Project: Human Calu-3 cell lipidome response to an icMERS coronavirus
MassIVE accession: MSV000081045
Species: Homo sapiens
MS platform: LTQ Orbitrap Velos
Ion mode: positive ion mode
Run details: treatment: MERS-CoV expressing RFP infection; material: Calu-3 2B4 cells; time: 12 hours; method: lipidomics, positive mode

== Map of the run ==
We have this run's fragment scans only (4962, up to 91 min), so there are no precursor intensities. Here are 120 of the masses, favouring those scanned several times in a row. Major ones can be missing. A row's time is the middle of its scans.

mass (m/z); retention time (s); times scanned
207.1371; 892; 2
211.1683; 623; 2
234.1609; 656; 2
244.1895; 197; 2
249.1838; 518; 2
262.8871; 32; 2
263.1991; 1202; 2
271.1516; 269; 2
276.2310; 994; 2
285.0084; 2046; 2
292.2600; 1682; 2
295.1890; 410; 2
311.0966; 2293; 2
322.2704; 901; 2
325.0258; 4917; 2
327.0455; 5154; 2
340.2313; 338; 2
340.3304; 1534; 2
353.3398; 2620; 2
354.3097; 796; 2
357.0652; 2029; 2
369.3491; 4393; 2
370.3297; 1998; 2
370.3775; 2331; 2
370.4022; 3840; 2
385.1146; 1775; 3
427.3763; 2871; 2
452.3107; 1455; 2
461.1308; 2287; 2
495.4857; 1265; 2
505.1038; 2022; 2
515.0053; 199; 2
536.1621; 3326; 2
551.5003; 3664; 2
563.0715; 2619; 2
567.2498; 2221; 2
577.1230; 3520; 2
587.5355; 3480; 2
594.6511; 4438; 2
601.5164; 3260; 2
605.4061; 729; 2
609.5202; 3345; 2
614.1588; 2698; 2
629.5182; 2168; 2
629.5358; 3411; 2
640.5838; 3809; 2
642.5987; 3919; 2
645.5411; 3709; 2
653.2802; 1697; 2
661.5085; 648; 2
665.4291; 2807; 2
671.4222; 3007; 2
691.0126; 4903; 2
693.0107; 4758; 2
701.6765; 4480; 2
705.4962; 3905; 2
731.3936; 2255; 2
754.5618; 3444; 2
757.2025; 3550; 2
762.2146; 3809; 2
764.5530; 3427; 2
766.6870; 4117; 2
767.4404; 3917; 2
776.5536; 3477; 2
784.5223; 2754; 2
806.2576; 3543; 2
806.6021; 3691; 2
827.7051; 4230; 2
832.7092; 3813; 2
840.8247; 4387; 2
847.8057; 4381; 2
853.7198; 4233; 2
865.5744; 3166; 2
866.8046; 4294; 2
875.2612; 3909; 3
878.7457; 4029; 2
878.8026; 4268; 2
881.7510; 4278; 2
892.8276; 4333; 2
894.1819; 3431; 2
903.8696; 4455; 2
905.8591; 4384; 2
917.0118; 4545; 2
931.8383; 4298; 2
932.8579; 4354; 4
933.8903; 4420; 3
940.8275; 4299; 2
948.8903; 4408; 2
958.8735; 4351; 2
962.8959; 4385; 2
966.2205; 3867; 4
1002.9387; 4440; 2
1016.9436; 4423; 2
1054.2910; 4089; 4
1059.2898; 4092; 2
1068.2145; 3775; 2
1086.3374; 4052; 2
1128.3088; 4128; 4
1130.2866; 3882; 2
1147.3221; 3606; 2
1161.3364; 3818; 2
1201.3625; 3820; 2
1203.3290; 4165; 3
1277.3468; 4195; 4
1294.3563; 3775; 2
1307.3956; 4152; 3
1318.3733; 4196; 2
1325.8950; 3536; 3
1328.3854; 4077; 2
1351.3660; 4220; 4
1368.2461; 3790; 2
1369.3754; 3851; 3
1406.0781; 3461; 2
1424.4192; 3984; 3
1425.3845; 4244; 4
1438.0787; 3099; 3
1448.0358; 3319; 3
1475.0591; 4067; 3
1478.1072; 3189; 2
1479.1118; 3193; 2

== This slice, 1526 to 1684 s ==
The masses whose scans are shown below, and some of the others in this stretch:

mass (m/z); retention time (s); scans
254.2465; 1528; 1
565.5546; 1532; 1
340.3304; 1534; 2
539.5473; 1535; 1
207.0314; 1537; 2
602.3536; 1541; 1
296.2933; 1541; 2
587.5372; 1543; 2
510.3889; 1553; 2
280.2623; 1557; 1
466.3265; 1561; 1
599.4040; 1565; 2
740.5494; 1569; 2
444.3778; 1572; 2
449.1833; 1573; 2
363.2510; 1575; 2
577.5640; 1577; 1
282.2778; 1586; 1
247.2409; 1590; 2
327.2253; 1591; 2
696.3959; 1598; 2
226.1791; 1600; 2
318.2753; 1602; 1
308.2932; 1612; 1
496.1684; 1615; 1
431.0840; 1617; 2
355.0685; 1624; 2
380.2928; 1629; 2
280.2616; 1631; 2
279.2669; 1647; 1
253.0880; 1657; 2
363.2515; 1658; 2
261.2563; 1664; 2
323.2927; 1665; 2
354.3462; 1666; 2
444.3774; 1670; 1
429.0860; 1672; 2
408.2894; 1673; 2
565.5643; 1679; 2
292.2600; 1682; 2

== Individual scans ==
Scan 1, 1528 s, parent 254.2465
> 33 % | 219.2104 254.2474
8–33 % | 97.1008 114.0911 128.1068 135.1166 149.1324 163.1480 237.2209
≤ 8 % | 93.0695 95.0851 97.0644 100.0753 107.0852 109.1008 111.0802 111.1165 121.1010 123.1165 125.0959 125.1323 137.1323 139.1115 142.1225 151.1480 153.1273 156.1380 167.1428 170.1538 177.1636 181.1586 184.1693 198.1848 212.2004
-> Likely formula C16H31NO ([M+H]+, ion C16H32NO+). Estimated probability 0.91. Class: Fatty Acyls.
Peak formulas, by exact mass:
  m/z 254.2474 C16H32NO+ precursor
  m/z 237.2209 C16H29O+ (NH3 lost)
  m/z 219.2104 C16H27+ (H2O + NH3 lost)
  m/z 198.1848 C12H24NO+ (C4H8 lost)
  m/z 184.1693 C11H22NO+ (C5H10 lost)
  m/z 181.1586 C12H21O+ (C4H11N lost)
  m/z 177.1636 C13H21+
  m/z 170.1538 C10H20NO+ (C6H12 lost)
  m/z 167.1428 C11H19O+ (C5H13N lost)
  m/z 156.1380 C9H18NO+ (C7H14 lost)
  m/z 153.1273 C10H17O+
  m/z 142.1225 C8H16NO+
  m/z 139.1115 C9H15O+
  m/z 137.1323 C10H17+
  m/z 135.1166 C10H15+
  m/z 128.1068 C7H14NO+
  m/z 125.1323 C9H17+
  m/z 125.0959 C8H13O+
  m/z 123.1165 C9H15+
  m/z 121.1010 C9H13+
  m/z 114.0911 C6H12NO+
  m/z 111.1165 C8H15+
  m/z 111.0802 C7H11O+
  m/z 109.1008 C8H13+
  m/z 107.0852 C8H11+
  m/z 100.0753 C5H10NO+
  m/z 97.1008 C7H13+
  m/z 97.0644 C6H9O+
  m/z 95.0851 C7H11+
  m/z 93.0695 C7H9+

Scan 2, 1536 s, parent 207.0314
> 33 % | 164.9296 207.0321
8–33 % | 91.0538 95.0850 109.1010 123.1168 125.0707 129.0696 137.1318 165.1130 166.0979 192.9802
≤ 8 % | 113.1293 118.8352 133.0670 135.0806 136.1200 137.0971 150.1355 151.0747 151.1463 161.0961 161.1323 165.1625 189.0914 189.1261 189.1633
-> By mass alone: 91.0538 C7H7+. No confident formula. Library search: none.

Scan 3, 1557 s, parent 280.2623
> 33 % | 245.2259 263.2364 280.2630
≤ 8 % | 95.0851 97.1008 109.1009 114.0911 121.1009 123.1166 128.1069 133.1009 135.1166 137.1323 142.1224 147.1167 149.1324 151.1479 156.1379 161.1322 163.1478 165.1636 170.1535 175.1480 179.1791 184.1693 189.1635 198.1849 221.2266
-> Ion formula C18H34NO+; adduct and structure open. Estimated probability 1.00.
Peak formulas, by exact mass:
  m/z 280.2630 C18H34NO+ precursor
  m/z 263.2364 C18H31O+ (NH3 lost)
  m/z 245.2259 C18H29+ (H2O + NH3 lost)
  m/z 198.1849 C12H24NO+ (C6H10 lost)
  m/z 184.1693 C11H22NO+ (C7H12 lost)
  m/z 179.1791 C13H23+
  m/z 170.1535 C10H20NO+
  m/z 165.1636 C12H21+
  m/z 163.1478 C12H19+
  m/z 156.1379 C9H18NO+
  m/z 151.1479 C11H19+
  m/z 149.1324 C11H17+
  m/z 147.1167 C11H15+
  m/z 142.1224 C8H16NO+
  m/z 137.1323 C10H17+
  m/z 135.1166 C10H15+
  m/z 128.1069 C7H14NO+
  m/z 123.1166 C9H15+
  m/z 121.1009 C9H13+
  m/z 114.0911 C6H12NO+
  m/z 109.1009 C8H13+
  m/z 95.0851 C7H11+

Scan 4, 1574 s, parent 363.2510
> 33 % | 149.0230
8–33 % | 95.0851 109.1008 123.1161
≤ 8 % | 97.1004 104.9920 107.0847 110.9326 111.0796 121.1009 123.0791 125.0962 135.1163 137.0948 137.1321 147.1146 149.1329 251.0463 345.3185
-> Likely formula C22H34O4 ([M+H]+, ion C22H35O4+). Estimated probability 0.96. Class: Benzene and substituted derivatives.
Peak formulas, by exact mass:
  m/z 149.1329 C11H17+
  m/z 149.0230 C8H5O3+
  m/z 137.1321 C10H17+
  m/z 135.1163 C10H15+
  m/z 125.0962 C8H13O+
  m/z 123.1161 C9H15+
  m/z 121.1009 C9H13+
  m/z 109.1008 C8H13+
  m/z 107.0847 C8H11+
  m/z 97.1004 C7H13+
  m/z 95.0851 C7H11+

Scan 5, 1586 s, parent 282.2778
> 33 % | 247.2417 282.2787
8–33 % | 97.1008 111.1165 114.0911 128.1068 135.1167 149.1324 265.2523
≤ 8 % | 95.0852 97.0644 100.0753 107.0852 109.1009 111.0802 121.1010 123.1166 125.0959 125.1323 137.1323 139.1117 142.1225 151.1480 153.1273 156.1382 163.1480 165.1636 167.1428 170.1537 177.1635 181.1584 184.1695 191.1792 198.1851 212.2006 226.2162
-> FA 18:1 amide, C18H35NO, [M+H]+ (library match). The chain is known only by its carbons and double bonds.
Peak formulas, by exact mass:
  m/z 282.2787 C18H36NO+ precursor
  m/z 265.2523 C18H33O+ (NH3 lost)
  m/z 247.2417 C18H31+ (H2O + NH3 lost)
  m/z 226.2162 C14H28NO+ (C4H8 lost)
  m/z 212.2006 C13H26NO+ (C5H10 lost)
  m/z 198.1851 C12H24NO+ (C6H12 lost)
  m/z 184.1695 C11H22NO+ (C7H14 lost)
  m/z 181.1584 C12H21O+
  m/z 170.1537 C10H20NO+
  m/z 167.1428 C11H19O+
  m/z 165.1636 C12H21+
  m/z 156.1382 C9H18NO+
  m/z 153.1273 C10H17O+
  m/z 151.1480 C11H19+
  m/z 149.1324 C11H17+
  m/z 142.1225 C8H16NO+
  m/z 139.1117 C9H15O+
  m/z 137.1323 C10H17+
  m/z 135.1167 C10H15+
  m/z 128.1068 C7H14NO+
  m/z 125.1323 C9H17+
  m/z 125.0959 C8H13O+
  m/z 123.1166 C9H15+
  m/z 121.1010 C9H13+
  m/z 114.0911 C6H12NO+
  m/z 111.1165 C8H15+
  m/z 111.0802 C7H11O+
  m/z 109.1009 C8H13+
  m/z 107.0852 C8H11+
  m/z 100.0753 C5H10NO+
  m/z 97.1008 C7H13+
  m/z 97.0644 C6H9O+
  m/z 95.0852 C7H11+

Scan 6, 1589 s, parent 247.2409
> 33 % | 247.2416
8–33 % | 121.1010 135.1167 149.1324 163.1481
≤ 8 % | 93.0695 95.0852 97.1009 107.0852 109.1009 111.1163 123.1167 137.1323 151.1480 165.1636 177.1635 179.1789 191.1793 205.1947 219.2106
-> Ion formula C18H31+; adduct and structure open. Estimated probability 1.00.
Peak formulas, by exact mass:
  m/z 247.2416 C18H31+ precursor
  m/z 219.2106 C16H27+ (C2H4 lost)
  m/z 205.1947 C15H25+ (C3H6 lost)
  m/z 191.1793 C14H23+ (C4H8 lost)
  m/z 179.1789 C13H23+ (C5H8 lost)
  m/z 177.1635 C13H21+ (C5H10 lost)
  m/z 165.1636 C12H21+ (C6H10 lost)
  m/z 163.1481 C12H19+ (C6H12 lost)
  m/z 151.1480 C11H19+ (C7H12 lost)
  m/z 149.1324 C11H17+ (C7H14 lost)
  m/z 137.1323 C10H17+
  m/z 135.1167 C10H15+
  m/z 123.1167 C9H15+
  m/z 121.1010 C9H13+
  m/z 109.1009 C8H13+
  m/z 107.0852 C8H11+
  m/z 97.1009 C7H13+
  m/z 95.0852 C7H11+
  m/z 93.0695 C7H9+

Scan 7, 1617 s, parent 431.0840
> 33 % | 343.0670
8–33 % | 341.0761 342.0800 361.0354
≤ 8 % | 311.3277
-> Formula candidates: C15H19N4O9S+ 0.52. If right, neutral C15H18N4O9S, [M+H]+. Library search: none.

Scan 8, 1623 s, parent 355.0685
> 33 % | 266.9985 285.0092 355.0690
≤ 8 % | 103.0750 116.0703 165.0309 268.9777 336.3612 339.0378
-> Reads as siloxane background ion. Estimated probability 0.95.

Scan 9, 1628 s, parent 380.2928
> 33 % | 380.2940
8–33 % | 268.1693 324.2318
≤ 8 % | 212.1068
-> Likely formula C26H37NO ([M+H]+, ion C26H38NO+). Estimated probability 0.92.
Peak formulas, by exact mass:
  m/z 380.2940 C26H38NO+ precursor
  m/z 324.2318 C22H30NO+ (C4H8 lost)
  m/z 268.1693 C18H22NO+
  m/z 212.1068 C14H14NO+
Chance of each structure for C26H37NO [M+H]+:
  2-phenyl-N-(2,4,6-tritert-butylphenyl)acetamide, CC(C)(C)c1cc(C(C)(C)C)c(NC(=O)Cc2ccccc2)c(C(C)(C)C)c1 (0.22)
  Cc1ccc(C(=O)Nc2c(C(C)(C)C)cc(C(C)(C)C)cc2C(C)(C)C)cc1 (in silico) (0.04)
  not listed (0.74)

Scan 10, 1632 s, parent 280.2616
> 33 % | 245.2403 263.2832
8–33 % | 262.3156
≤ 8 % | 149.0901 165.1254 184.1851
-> Ion formula C18H34NO+; adduct and structure open. This scan alone may not settle the call. Some main peaks are unassigned, so the spectrum may be mixed.

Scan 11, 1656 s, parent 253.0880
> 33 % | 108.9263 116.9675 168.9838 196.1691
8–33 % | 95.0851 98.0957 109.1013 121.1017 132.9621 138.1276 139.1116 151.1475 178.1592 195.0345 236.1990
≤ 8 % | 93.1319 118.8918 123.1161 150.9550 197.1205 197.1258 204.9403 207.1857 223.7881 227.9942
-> By mass alone: 139.1116 C9H15O+, 123.1161 C9H15+, 109.1013 C8H13+, 95.0851 C7H11+. No confident formula. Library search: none.

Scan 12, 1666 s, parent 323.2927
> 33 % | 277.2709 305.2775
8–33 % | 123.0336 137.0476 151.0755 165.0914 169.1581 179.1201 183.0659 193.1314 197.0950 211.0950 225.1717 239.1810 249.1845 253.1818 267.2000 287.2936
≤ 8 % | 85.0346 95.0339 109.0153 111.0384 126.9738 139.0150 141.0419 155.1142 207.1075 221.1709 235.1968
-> Best ion formula, uncertain: C21H39O2+. This scan alone may not settle the call. Some main peaks are unassigned, so the spectrum may be mixed.

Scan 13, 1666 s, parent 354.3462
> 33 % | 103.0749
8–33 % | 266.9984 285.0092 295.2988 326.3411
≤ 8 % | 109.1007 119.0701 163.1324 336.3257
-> By mass alone: 103.0749 C5H11O2+. No confident formula. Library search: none.

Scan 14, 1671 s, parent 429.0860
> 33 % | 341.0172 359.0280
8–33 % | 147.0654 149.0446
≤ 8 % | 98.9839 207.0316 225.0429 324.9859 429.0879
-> Reads as siloxane background ion. Estimated probability 0.95.

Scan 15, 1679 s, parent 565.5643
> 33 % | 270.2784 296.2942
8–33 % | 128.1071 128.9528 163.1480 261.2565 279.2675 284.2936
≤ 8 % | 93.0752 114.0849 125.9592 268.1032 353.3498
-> Likely formula C36H72N2O2 ([M+H]+, ion C36H73N2O2+). Estimated probability 0.82. Class: Fatty Acyls.
Peak formulas, by exact mass:
  m/z 296.2942 C19H38NO+
  m/z 284.2936 C18H38NO+
  m/z 279.2675 C19H35O+
  m/z 270.2784 C17H36NO+
  m/z 261.2565 C19H33+
  m/z 163.1480 C12H19+
  m/z 128.1071 C7H14NO+
Chance of each structure for C36H72N2O2 [M+H]+:
  N-[1-(heptadecanoylamino)ethyl]heptadecanamide, CCCCCCCCCCCCCCCCC(=O)NC(C)NC(=O)CCCCCCCCCCCCCCCC (0.26)
  not listed (0.74)

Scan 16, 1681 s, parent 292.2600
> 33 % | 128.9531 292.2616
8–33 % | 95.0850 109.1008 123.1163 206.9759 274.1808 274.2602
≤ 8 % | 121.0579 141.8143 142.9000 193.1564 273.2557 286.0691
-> No confident formula. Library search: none.

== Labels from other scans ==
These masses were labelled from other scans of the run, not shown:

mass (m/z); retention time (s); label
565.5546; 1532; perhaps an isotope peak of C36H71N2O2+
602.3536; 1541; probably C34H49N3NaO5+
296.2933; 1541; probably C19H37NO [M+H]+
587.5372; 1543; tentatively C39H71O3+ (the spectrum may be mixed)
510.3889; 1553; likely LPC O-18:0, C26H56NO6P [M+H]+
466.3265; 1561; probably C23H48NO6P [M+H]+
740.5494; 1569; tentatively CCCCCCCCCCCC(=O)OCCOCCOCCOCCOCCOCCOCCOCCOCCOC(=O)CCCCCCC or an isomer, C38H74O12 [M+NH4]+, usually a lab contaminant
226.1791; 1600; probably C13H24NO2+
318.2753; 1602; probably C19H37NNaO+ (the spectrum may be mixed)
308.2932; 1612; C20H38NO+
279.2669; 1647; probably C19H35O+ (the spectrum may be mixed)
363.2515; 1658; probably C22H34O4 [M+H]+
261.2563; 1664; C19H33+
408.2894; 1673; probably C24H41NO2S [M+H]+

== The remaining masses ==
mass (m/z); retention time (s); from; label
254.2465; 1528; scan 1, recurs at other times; probably C16H31NO [M+H]+ (perhaps background, or a peak's tail)
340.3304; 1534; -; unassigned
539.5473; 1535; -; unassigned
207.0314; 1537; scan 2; unassigned
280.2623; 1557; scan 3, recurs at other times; C18H34NO+ (perhaps background, or a peak's tail)
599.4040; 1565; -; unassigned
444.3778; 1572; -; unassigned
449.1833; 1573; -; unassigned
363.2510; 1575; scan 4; probably C22H34O4 [M+H]+
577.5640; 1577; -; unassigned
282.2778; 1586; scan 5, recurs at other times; putatively FA 18:1 amide, C18H35NO [M+H]+, usually a lab contaminant (perhaps background, or a peak's tail)
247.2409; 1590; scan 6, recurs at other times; C18H31+ (perhaps background, or a peak's tail)
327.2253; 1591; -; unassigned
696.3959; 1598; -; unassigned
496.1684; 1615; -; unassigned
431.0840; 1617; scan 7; unassigned
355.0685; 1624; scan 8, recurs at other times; probably a siloxane background ion (perhaps background, or a peak's tail)
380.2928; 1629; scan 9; probably C26H37NO [M+H]+
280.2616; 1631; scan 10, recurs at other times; probably C18H34NO+ (the spectrum may be mixed) (perhaps background, or a peak's tail)
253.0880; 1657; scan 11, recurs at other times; unassigned (perhaps background, or a peak's tail)
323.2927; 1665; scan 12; tentatively C21H39O2+ (the spectrum may be mixed)
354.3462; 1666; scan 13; unassigned
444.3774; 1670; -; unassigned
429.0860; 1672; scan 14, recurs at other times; probably a siloxane background ion (perhaps background, or a peak's tail)
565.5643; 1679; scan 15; probably C36H72N2O2 [M+H]+
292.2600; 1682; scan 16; unassigned